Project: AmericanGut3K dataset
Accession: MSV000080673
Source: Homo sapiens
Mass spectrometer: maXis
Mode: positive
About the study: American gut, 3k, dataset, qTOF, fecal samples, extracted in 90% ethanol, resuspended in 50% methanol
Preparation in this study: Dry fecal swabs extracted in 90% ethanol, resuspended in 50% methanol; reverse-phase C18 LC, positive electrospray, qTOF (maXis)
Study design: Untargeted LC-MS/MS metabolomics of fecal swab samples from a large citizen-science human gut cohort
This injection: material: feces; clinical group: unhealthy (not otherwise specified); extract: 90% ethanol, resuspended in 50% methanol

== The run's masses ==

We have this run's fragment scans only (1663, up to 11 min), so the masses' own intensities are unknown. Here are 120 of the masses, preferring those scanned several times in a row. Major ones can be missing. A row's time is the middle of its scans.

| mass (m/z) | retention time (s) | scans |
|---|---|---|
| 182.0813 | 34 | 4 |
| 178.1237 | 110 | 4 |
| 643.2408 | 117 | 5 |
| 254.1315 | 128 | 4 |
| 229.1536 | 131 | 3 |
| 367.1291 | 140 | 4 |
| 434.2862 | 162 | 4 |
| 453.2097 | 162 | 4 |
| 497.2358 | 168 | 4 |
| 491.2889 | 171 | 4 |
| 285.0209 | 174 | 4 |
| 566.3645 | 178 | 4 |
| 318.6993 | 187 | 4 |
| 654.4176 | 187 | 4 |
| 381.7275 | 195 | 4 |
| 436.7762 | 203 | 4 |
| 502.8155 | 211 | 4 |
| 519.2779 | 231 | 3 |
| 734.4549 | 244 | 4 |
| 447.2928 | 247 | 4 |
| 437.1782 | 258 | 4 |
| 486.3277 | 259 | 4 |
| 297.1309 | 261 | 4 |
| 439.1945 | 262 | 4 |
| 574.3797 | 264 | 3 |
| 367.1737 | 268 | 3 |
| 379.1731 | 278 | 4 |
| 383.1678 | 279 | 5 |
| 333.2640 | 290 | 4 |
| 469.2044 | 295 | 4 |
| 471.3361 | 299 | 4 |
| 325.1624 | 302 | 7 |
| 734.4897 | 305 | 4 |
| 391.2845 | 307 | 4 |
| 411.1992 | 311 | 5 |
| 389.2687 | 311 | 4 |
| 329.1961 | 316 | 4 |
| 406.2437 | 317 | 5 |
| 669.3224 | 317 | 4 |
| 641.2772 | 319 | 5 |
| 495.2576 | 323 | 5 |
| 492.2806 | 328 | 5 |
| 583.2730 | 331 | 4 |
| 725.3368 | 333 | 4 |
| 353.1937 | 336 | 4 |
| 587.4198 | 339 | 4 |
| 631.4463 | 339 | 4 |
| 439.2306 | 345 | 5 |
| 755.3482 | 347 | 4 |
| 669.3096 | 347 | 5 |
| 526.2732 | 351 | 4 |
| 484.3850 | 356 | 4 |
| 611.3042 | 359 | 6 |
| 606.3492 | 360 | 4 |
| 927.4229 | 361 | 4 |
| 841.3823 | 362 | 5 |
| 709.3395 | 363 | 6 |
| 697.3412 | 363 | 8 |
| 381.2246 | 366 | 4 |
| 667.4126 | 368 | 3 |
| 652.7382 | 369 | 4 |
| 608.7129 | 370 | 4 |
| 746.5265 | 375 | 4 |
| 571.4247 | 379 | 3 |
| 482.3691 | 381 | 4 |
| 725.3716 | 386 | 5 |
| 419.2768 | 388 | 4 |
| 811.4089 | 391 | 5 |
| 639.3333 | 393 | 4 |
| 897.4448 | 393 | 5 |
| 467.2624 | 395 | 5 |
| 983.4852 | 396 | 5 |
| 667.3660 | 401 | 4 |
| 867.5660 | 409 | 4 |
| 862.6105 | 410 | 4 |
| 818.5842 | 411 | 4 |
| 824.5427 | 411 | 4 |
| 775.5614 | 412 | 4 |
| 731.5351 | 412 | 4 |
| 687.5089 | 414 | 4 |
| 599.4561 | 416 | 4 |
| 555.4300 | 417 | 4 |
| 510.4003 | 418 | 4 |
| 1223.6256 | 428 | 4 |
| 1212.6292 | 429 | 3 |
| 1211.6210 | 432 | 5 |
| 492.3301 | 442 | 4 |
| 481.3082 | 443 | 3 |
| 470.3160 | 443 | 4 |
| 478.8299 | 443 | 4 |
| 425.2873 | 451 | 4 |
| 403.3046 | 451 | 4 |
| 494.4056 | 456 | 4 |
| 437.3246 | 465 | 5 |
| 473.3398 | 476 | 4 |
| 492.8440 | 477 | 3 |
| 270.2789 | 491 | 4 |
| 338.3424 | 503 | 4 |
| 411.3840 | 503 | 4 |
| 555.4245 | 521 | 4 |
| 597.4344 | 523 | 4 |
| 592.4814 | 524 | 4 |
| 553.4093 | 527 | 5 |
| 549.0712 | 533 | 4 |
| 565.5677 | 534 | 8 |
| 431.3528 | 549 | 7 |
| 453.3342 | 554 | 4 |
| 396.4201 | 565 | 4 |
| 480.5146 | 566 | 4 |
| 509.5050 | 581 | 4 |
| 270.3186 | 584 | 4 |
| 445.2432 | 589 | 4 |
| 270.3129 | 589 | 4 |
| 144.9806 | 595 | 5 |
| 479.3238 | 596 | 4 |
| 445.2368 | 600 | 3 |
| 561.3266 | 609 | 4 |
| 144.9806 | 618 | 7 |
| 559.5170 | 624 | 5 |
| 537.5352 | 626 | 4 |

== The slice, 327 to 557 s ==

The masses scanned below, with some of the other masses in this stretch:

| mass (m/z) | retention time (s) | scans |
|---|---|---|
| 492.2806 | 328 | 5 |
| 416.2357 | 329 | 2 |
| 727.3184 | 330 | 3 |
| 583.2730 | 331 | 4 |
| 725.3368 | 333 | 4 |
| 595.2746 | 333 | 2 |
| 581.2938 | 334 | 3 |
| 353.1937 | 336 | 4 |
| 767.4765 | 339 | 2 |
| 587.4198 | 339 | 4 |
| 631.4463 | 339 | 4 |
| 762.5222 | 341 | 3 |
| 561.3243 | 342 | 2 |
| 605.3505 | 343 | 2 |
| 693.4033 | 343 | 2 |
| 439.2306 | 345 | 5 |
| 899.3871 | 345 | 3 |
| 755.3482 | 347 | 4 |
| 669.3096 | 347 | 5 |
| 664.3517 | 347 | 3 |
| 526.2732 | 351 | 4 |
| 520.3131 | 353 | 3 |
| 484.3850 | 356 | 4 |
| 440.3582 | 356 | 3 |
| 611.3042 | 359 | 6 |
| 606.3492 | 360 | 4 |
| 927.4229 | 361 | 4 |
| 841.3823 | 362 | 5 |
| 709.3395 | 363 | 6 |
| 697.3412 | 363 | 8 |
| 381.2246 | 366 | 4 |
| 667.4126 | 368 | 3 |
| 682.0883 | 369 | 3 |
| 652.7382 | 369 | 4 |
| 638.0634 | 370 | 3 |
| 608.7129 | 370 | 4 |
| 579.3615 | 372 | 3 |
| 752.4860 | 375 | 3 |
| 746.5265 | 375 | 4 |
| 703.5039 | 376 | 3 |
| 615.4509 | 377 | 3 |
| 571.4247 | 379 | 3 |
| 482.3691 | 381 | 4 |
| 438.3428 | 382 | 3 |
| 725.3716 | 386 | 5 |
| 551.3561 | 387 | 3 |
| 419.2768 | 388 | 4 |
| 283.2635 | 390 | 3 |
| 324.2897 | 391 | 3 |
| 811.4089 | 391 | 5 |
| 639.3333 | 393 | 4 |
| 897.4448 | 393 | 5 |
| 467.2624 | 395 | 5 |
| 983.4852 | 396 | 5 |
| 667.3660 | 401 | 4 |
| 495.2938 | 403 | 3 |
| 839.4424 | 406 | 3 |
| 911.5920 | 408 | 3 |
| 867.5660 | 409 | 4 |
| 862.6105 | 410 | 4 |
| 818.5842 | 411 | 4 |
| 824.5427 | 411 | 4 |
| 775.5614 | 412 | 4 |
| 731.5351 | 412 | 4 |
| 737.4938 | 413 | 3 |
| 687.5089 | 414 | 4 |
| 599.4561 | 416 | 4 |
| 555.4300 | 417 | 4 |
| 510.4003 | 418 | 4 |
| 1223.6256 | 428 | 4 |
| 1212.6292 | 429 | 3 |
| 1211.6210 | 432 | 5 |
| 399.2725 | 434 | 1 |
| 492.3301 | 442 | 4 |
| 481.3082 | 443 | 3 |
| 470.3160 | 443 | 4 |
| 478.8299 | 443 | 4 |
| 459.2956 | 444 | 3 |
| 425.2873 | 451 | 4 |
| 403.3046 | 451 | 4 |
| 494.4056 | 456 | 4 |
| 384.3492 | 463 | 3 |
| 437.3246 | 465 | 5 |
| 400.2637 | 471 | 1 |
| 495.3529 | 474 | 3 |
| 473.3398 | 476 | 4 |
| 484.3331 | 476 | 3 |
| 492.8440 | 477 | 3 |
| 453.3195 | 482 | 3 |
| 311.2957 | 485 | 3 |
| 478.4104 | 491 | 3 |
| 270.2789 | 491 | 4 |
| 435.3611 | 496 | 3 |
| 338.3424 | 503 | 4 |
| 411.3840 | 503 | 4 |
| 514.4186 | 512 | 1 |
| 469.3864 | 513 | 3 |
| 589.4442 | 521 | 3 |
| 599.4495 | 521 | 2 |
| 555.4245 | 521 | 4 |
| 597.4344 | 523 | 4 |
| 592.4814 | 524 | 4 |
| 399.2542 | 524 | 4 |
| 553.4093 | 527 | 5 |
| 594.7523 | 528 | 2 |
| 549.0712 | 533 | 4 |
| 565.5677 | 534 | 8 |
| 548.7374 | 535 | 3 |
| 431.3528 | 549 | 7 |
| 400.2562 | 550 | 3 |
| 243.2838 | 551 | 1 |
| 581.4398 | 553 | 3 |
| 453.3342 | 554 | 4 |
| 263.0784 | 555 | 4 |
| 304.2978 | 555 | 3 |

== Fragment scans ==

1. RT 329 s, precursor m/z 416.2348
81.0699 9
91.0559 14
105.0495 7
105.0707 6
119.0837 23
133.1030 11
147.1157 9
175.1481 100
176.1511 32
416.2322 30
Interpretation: Ion C23H34N3O2S+, likely [M+H]+ of C23H33N3O2S; structure open. This scan alone may not settle the call.
Peak formulas, by exact mass:
  81.0699: C6H9+
  147.1157: C11H15+
  175.1481: C13H19+
  416.2322: C23H34N3O2S+ precursor
Candidates for C23H33N3O2S [M+H]+, with the chance of each:
  0.12 Cc1cc(C(C)(C)C)cc(C)c1CN1CCN(c2ccc(S(N)(=O)=O)cc2)CC1
  0.88 none of these

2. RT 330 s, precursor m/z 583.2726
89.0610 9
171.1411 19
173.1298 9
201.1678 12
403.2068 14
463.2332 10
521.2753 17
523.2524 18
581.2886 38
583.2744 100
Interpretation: Ion formula probably C27H44NaO12+. This scan alone may not settle the call.

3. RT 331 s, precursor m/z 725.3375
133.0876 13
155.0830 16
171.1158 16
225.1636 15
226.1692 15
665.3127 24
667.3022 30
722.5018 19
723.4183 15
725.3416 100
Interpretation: Mass differences fit C2H4O2 to 665.3127. By mass alone: 171.1158 C13H15+. Formula: undetermined. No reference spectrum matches.

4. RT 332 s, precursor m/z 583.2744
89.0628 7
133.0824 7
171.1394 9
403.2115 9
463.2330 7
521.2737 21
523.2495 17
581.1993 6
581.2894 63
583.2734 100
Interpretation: Ion formula probably C27H44NaO12+. This scan alone may not settle the call.

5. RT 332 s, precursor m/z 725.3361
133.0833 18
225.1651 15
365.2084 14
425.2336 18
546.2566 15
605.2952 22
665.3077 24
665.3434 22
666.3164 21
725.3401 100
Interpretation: Ion formula probably C36H53O15+. This scan alone may not settle the call.

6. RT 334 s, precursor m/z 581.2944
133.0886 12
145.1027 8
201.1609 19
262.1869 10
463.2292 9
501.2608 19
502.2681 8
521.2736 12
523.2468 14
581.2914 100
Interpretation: Ion formula probably C30H45O11+. This scan alone may not settle the call.

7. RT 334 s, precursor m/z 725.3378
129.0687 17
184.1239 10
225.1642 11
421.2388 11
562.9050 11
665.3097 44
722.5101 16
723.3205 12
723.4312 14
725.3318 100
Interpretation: Ion formula probably C34H54NaO15+. This scan alone may not settle the call.

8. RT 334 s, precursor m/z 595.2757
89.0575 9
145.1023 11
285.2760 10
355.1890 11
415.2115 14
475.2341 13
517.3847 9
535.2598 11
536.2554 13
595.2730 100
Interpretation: Ion formula probably C28H44NaO12+. This scan alone may not settle the call.

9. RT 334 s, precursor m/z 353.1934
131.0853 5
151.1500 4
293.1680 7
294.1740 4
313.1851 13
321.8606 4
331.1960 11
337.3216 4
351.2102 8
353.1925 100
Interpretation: Ion formula probably C17H30NaO6+. This scan alone may not settle the call.

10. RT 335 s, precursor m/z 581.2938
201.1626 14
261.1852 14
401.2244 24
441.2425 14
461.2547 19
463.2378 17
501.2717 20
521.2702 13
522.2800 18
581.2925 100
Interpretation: Ion formula probably C30H45O11+. This scan alone may not settle the call.

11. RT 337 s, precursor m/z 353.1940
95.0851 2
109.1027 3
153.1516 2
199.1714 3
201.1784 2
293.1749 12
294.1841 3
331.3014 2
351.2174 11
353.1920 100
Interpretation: Ion formula probably C17H30NaO6+.

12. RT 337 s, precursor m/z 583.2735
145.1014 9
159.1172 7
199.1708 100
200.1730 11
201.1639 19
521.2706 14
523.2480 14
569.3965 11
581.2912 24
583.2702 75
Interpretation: Ion formula probably C27H44NaO12+. This scan alone may not settle the call.

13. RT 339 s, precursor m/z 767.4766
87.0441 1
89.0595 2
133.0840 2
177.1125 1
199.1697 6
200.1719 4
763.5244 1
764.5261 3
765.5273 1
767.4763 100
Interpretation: Tentatively CCCCCCCCCC(=O)OCCOCCOCCOCCOCCOCCOCCOCCOCCOCCOCCOCCOCCO (C36H72O15, [M+Na]+).

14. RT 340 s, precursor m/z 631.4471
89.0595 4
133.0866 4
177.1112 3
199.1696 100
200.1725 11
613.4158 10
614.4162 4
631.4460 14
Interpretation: Candidate ion formulas, none certain: C40H59N2O4+, score 0.21. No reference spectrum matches.

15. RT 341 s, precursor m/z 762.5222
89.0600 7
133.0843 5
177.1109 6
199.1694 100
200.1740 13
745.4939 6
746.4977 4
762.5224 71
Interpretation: Comes out with scan 13, and the two masses fit one molecule, C36H72O15, as [M+Na]+ there and [M+NH4]+ here. [M+NH4]+ of C36H72O15, probably CCCCCCCCCC(=O)OCCOCCOCCOCCOCCOCCOCCOCCOCCOCCOCCOCCOCCO. Likely class: Fatty Acyls.
Peak formulas, by exact mass:
  89.0600: C4H9O2+ from *CCOCCO
  177.1109: C8H17O4+ from *CCOCCOCCOCCO
  199.1694: C12H23O2+ from *CCOC(=O)CCCCCCCCC
  745.4939: C36H73O15+ (NH3 lost)
  762.5224: C36H76NO15+ precursor
Candidates for C36H72O15 [M+NH4]+, with the chance of each:
  0.73 CCCCCCCCCC(=O)OCCOCCOCCOCCOCCOCCOCCOCCOCCOCCOCCOCCOCCO
  0.27 none of these

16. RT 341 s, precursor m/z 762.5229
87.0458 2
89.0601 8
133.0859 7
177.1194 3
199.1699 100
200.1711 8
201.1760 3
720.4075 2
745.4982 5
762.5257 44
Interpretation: Appears at about the same time as scan 13, and the two masses fit one molecule, C36H72O15, as [M+Na]+ there and [M+NH4]+ here. Tentatively CCCCCCCCCC(=O)OCCOCCOCCOCCOCCOCCOCCOCCOCCOCCOCCOCCOCCO (C36H72O15, [M+NH4]+). This ion alone may not settle the call.
Peak formulas, by exact mass:
  89.0601: C4H9O2+
  133.0859: C6H13O3+
  199.1699: C12H23O2+
  762.5257: C36H76NO15+ precursor

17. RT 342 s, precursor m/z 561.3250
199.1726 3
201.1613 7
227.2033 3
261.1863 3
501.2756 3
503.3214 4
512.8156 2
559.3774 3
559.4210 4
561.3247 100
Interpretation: The ion is C26H50NaO11+. This scan alone may not settle the call.

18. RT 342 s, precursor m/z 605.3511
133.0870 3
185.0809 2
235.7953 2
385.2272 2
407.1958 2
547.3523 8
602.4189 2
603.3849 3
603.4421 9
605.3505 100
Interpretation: Ion formula probably C28H54NaO12+. This scan alone may not settle the call.

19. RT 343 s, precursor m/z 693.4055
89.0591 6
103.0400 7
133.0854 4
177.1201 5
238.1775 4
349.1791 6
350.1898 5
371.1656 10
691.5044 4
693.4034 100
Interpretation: Ion formula probably C32H62NaO14+. This ion alone may not settle the call.

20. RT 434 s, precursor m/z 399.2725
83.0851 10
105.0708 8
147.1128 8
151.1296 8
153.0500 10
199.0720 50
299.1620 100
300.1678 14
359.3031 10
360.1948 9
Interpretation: Ion formula probably C25H36NO3+. The selected precursor is its M+1 isotope peak.

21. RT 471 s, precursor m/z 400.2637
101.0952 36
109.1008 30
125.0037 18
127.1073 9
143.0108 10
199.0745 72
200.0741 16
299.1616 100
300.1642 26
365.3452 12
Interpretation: By mass alone: 109.1008 C8H13+. Formula: undetermined. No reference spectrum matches.

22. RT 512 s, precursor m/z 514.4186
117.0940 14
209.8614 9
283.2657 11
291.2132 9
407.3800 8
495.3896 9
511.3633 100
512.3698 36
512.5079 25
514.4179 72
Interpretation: Formula: undetermined. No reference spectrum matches.

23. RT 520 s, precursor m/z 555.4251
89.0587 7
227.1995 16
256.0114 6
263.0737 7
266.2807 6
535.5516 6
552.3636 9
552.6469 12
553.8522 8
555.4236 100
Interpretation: Ion formula probably C30H60NaO7+. This scan alone may not settle the call.

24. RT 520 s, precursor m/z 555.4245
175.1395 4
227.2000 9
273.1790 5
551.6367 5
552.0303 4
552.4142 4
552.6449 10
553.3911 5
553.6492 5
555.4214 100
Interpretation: The ion is C30H60NaO7+. This scan alone may not settle the call.

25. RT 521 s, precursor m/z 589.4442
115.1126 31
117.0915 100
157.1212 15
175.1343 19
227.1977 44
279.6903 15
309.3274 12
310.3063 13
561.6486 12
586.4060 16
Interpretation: Ion formula probably C36H61O6+. This scan alone may not settle the call.

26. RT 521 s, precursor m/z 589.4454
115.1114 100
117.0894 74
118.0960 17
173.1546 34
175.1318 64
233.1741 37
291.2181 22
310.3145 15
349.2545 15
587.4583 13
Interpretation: Ion formula probably C36H61O6+. This scan alone may not settle the call.

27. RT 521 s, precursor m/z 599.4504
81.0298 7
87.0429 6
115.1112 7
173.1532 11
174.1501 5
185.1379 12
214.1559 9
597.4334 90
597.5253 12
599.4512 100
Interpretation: Ion formula probably C32H64NaO8+. This scan alone may not settle the call.

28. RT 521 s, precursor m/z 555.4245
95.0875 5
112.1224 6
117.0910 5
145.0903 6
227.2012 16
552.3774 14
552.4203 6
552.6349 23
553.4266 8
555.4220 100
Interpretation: The ion is C30H60NaO7+. This scan alone may not settle the call.

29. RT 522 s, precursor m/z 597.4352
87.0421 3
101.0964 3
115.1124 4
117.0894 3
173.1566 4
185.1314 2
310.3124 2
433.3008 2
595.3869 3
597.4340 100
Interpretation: Ion formula probably C32H62NaO8+. This ion alone may not settle the call.

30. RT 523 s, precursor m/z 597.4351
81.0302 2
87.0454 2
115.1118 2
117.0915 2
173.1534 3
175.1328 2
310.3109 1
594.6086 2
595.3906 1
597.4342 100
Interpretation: Ion formula probably C32H62NaO8+. This ion alone may not settle the call.

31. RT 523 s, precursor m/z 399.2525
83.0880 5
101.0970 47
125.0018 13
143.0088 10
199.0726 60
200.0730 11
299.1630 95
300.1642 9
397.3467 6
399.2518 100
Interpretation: [M+H]+ of C18H39O7P, probably Tri(butoxyethyl)phosphate, CCCCOCCOP(=O)(OCCOCCCC)OCCOCCCC. Likely class: Organic phosphoric acids and derivatives. This scan alone may not settle the call.
Peak formulas, by exact mass:
  199.0726: C6H16O5P+
  299.1630: C12H28O6P+ from *OP(=O)(OCCOCCCC)OCCOCCCC
  399.2518: C18H40O7P+ precursor
Candidates for C18H39O7P [M+H]+, with the chance of each:
  0.87 Tri(butoxyethyl)phosphate, CCCCOCCOP(=O)(OCCOCCCC)OCCOCCCC
  0.13 none of these

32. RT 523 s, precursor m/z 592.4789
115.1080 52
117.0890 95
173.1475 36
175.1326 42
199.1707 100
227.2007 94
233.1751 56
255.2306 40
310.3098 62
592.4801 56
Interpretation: Ion formula probably C32H66NO8+. This scan alone may not settle the call.

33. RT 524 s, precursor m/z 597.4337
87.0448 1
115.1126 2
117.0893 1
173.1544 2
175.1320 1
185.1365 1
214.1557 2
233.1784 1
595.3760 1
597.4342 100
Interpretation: Ion formula probably C32H62NaO8+. This ion alone may not settle the call.

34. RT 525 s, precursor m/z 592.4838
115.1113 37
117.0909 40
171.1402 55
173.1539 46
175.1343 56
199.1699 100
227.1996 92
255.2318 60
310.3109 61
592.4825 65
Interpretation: By mass alone: 173.1539 C10H21O2+. Formula: undetermined. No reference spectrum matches.

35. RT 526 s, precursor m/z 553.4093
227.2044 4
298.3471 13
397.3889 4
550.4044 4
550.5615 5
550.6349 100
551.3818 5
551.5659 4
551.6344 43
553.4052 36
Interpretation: Ion formula probably C30H58NaO7+. This ion alone may not settle the call. Much of the strong signal is not assigned to this ion.

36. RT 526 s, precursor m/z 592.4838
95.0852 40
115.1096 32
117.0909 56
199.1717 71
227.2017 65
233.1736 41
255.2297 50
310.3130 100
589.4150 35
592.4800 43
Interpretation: By mass alone: 95.0852 C7H11+. Formula: undetermined. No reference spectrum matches.

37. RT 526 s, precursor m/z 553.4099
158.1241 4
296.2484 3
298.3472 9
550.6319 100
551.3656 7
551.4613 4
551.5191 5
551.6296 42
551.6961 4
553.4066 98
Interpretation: Ion formula probably C30H58NaO7+. This ion alone may not settle the call. Much of the strong signal is not assigned to this ion.

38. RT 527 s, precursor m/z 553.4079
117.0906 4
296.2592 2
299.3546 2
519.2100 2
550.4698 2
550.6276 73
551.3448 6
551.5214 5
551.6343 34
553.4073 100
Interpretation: The ion is C30H58NaO7+. This ion alone may not settle the call.

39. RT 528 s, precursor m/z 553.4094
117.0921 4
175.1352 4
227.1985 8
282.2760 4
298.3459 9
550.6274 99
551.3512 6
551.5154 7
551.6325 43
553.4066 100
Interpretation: Ion formula probably C30H58NaO7+. This ion alone may not settle the call. Much of the strong signal is not assigned to this ion.

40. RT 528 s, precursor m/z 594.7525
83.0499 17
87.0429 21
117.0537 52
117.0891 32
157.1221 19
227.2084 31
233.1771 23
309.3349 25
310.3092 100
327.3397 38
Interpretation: By mass alone: 117.0537 C5H9O3+, 87.0429 C4H7O2+, 83.0499 C5H7O+. Formula: undetermined. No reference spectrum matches.

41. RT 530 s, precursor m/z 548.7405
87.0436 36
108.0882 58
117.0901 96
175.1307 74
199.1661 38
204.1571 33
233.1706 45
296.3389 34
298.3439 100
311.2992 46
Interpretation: By mass alone: 87.0436 C4H7O2+. Formula: undetermined. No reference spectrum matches.

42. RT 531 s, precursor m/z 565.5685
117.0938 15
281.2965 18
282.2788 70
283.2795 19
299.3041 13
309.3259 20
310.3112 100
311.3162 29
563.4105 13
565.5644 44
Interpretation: [M+H]+ of C36H72N2O2; probably N-[2-(hexadecanoylamino)ethyl]octadecanamide, CCCCCCCCCCCCCCCCCC(=O)NCCNC(=O)CCCCCCCCCCCCCCC or a near isomer. Likely class: Fatty Acyls. This scan alone may not settle the call.
Peak formulas, by exact mass:
  282.2788: C18H36NO+
  299.3041: C18H39N2O+
  309.3259: C20H41N2+
  310.3112: C20H40NO+
  565.5644: C36H73N2O2+ precursor

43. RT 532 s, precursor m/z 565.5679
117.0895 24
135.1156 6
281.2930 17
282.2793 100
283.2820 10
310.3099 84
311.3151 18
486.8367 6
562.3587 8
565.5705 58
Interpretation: Candidate ion formulas, none certain: C36H73N2O2+, score 0.20. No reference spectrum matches.

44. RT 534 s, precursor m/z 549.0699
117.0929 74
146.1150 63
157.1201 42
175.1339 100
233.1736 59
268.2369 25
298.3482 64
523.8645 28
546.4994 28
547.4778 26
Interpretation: Formula: undetermined. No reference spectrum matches.

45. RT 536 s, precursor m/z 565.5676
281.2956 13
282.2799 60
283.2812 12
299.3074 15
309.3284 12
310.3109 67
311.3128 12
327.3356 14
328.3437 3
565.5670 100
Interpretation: [M+H]+ of C36H72N2O2; probably N-[2-(hexadecanoylamino)ethyl]octadecanamide, CCCCCCCCCCCCCCCCCC(=O)NCCNC(=O)CCCCCCCCCCCCCCC or a near isomer. This scan alone may not settle the call.
Peak formulas, by exact mass:
  281.2956: C18H37N2+
  282.2799: C18H36NO+
  310.3109: C20H40NO+
  327.3356: C20H43N2O+
  565.5670: C36H73N2O2+ precursor

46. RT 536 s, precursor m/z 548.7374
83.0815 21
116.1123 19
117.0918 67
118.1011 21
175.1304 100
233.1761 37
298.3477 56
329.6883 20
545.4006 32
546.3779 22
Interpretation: By mass alone: 117.0918 C6H13O2+. Formula: undetermined. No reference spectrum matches.

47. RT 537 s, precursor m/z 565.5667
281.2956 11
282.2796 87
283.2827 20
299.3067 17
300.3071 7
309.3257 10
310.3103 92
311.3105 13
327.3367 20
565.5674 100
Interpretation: [M+H]+ of C36H72N2O2; probably N-[2-(hexadecanoylamino)ethyl]octadecanamide, CCCCCCCCCCCCCCCCCC(=O)NCCNC(=O)CCCCCCCCCCCCCCC or a near isomer.
Peak formulas, by exact mass:
  281.2956: C18H37N2+
  282.2796: C18H36NO+
  299.3067: C18H39N2O+
  309.3257: C20H41N2+
  310.3103: C20H40NO+
  327.3367: C20H43N2O+
  565.5674: C36H73N2O2+ precursor

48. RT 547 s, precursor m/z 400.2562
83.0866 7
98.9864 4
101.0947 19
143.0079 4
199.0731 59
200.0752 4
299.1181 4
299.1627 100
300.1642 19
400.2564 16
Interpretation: Tentatively Tri(butoxyethyl)phosphate, CCCCOCCOP(=O)(OCCOCCCC)OCCOCCCC (C18H39O7P, [M+H]+). The selected precursor is its M+1 isotope peak.

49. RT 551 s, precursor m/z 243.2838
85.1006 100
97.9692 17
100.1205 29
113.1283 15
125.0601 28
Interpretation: Formula: undetermined. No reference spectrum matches.

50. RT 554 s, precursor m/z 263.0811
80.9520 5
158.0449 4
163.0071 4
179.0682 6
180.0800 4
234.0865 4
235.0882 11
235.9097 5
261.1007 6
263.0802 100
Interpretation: Ion C16H11N2O2+, likely [M+H]+ of C16H10N2O2; structure open.

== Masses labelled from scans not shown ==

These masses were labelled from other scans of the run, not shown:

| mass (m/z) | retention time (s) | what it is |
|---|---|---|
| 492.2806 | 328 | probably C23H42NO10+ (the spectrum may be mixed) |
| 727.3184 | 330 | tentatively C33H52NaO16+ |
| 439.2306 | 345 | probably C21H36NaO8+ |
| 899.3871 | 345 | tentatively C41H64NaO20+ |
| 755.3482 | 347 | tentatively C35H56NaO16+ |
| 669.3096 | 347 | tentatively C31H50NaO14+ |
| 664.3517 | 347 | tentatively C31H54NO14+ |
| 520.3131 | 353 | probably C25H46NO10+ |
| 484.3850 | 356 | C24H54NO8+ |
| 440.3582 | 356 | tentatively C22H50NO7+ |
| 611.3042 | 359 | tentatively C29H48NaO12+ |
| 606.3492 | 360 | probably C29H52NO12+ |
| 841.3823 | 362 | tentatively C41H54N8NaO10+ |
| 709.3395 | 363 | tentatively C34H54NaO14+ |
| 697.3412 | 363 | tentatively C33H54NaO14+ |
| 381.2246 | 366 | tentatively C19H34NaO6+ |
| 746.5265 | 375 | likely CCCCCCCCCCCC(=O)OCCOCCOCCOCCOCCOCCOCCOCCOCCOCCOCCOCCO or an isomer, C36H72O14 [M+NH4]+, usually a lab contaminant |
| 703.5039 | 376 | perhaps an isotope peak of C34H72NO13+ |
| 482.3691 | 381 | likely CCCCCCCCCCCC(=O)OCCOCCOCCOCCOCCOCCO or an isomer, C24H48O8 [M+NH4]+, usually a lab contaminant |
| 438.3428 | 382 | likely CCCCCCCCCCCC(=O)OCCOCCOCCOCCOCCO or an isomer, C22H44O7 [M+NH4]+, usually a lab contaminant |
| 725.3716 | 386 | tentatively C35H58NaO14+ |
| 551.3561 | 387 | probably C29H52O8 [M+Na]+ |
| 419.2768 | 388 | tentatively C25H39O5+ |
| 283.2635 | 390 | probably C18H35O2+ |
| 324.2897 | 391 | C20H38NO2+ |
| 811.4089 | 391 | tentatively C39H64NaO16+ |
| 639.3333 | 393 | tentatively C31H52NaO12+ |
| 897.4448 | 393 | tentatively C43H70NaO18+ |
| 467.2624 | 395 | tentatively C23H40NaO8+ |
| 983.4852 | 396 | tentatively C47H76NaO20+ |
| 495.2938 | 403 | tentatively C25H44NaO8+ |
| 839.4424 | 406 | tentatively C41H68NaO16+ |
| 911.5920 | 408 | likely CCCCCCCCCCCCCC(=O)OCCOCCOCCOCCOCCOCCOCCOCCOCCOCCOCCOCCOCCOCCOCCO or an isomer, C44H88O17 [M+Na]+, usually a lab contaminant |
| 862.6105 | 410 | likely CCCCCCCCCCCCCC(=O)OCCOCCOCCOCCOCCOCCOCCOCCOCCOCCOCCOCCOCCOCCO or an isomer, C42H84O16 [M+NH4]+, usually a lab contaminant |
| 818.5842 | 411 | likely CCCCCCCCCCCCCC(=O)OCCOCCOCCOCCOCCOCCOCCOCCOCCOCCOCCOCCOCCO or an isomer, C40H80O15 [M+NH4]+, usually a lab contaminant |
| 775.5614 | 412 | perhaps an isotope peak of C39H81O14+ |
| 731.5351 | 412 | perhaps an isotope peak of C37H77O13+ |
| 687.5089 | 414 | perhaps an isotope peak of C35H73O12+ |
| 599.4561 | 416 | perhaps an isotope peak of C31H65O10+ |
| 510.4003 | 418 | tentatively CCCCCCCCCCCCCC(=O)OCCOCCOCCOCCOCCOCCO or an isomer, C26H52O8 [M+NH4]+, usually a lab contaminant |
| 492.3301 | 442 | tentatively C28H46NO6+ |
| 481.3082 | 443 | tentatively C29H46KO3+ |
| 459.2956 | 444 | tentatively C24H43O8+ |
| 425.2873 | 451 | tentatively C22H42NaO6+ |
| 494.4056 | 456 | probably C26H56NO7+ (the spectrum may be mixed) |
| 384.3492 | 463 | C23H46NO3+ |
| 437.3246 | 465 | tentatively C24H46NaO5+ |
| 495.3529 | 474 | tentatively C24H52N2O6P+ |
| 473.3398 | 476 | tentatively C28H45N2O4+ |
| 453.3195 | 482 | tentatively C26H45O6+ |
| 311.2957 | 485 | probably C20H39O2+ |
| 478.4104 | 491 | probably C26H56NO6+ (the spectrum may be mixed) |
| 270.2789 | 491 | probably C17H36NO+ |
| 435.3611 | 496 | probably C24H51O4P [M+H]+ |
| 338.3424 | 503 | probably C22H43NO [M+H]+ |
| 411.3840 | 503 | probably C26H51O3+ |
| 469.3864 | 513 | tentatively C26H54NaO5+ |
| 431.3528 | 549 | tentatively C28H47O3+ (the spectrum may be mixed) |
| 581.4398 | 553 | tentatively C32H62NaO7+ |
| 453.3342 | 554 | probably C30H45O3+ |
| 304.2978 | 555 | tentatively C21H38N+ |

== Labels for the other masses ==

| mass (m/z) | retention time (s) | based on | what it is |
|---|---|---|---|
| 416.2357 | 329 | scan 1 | probably C23H33N3O2S [M+H]+ |
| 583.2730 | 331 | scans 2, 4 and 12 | tentatively C27H44NaO12+ |
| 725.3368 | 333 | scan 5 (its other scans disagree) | tentatively C36H53O15+ |
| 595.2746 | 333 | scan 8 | tentatively C28H44NaO12+ |
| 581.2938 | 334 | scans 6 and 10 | tentatively C30H45O11+ |
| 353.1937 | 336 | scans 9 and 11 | tentatively C17H30NaO6+ |
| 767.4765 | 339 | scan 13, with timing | probably [M+Na]+ of the molecule that gives 762.5222 (C36H72O15), usually a lab contaminant |
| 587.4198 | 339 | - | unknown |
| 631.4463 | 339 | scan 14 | unknown |
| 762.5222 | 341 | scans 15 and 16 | likely CCCCCCCCCC(=O)OCCOCCOCCOCCOCCOCCOCCOCCOCCOCCOCCOCCOCCO, C36H72O15 [M+NH4]+, usually a lab contaminant |
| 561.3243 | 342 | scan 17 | probably C26H50NaO11+, in a PEG-type series, so probably a contaminant |
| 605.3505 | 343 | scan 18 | tentatively C28H54NaO12+, in a PEG-type series, so probably a contaminant |
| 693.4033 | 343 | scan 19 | tentatively C32H62NaO14+, in a PEG-type series, so probably a contaminant |
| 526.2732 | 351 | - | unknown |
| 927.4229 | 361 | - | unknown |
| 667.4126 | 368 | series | likely a PEG-type polymer or detergent, in a series 44.026 Da apart in neutral mass |
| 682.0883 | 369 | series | likely a PEG-type polymer or detergent, in a series 44.026 Da apart in neutral mass |
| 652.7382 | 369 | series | likely a PEG-type polymer or detergent, in a series 44.026 Da apart in neutral mass |
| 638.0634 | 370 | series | likely a PEG-type polymer or detergent, in a series 44.026 Da apart in neutral mass |
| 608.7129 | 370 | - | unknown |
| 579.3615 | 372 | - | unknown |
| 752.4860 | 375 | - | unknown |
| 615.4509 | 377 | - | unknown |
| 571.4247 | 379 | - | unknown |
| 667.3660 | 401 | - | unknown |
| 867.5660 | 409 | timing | probably [M+Na]+ of the molecule that gives 862.6105 (C42H84O16), usually a lab contaminant |
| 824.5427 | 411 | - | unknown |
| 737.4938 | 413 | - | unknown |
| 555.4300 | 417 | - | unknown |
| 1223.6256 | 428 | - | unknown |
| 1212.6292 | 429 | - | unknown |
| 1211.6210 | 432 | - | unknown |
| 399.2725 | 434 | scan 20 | perhaps an isotope peak of C25H36NO3+ |
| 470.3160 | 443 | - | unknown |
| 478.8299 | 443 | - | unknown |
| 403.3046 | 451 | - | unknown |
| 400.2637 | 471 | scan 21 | unknown |
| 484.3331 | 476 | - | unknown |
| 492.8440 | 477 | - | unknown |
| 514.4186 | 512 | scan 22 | unknown |
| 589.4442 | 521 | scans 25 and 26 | tentatively C36H61O6+ |
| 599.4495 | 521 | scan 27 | tentatively C32H64NaO8+ |
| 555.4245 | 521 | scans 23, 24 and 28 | tentatively C30H60NaO7+ |
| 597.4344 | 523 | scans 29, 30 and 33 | tentatively C32H62NaO8+ |
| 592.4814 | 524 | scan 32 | tentatively C32H66NO8+ |
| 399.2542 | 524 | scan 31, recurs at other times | likely Tri(butoxyethyl)phosphate, C18H39O7P [M+H]+, usually a lab contaminant (perhaps background, or a peak's tail) |
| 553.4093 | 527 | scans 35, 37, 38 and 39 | tentatively C30H58NaO7+ (the spectrum may be mixed) |
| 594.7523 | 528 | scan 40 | unknown |
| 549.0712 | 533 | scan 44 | unknown |
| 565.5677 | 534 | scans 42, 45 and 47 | likely N-[2-(hexadecanoylamino)ethyl]octadecanamide or an isomer, C36H72N2O2 [M+H]+, usually a lab contaminant |
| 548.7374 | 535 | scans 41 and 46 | unknown |
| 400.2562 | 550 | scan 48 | perhaps an isotope peak of C18H40O7P+ |
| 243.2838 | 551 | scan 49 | unknown |
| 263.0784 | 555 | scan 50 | probably C16H10N2O2 [M+H]+ |

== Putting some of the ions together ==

- At 341 s, 2 masses probably come from one molecule, likely CCCCCCCCCC(=O)OCCOCCOCCOCCOCCOCCOCCOCCOCCOCCOCCOCCOCCO (C36H72O15), usually a lab contaminant: 762.5222 [M+NH4]+ and 767.4765 [M+Na]+.
- At 410 s, 2 masses probably come from one molecule, likely CCCCCCCCCCCCCC(=O)OCCOCCOCCOCCOCCOCCOCCOCCOCCOCCOCCOCCOCCOCCO or an isomer (C42H84O16), usually a lab contaminant: 862.6105 [M+NH4]+ and 867.5660 [M+Na]+.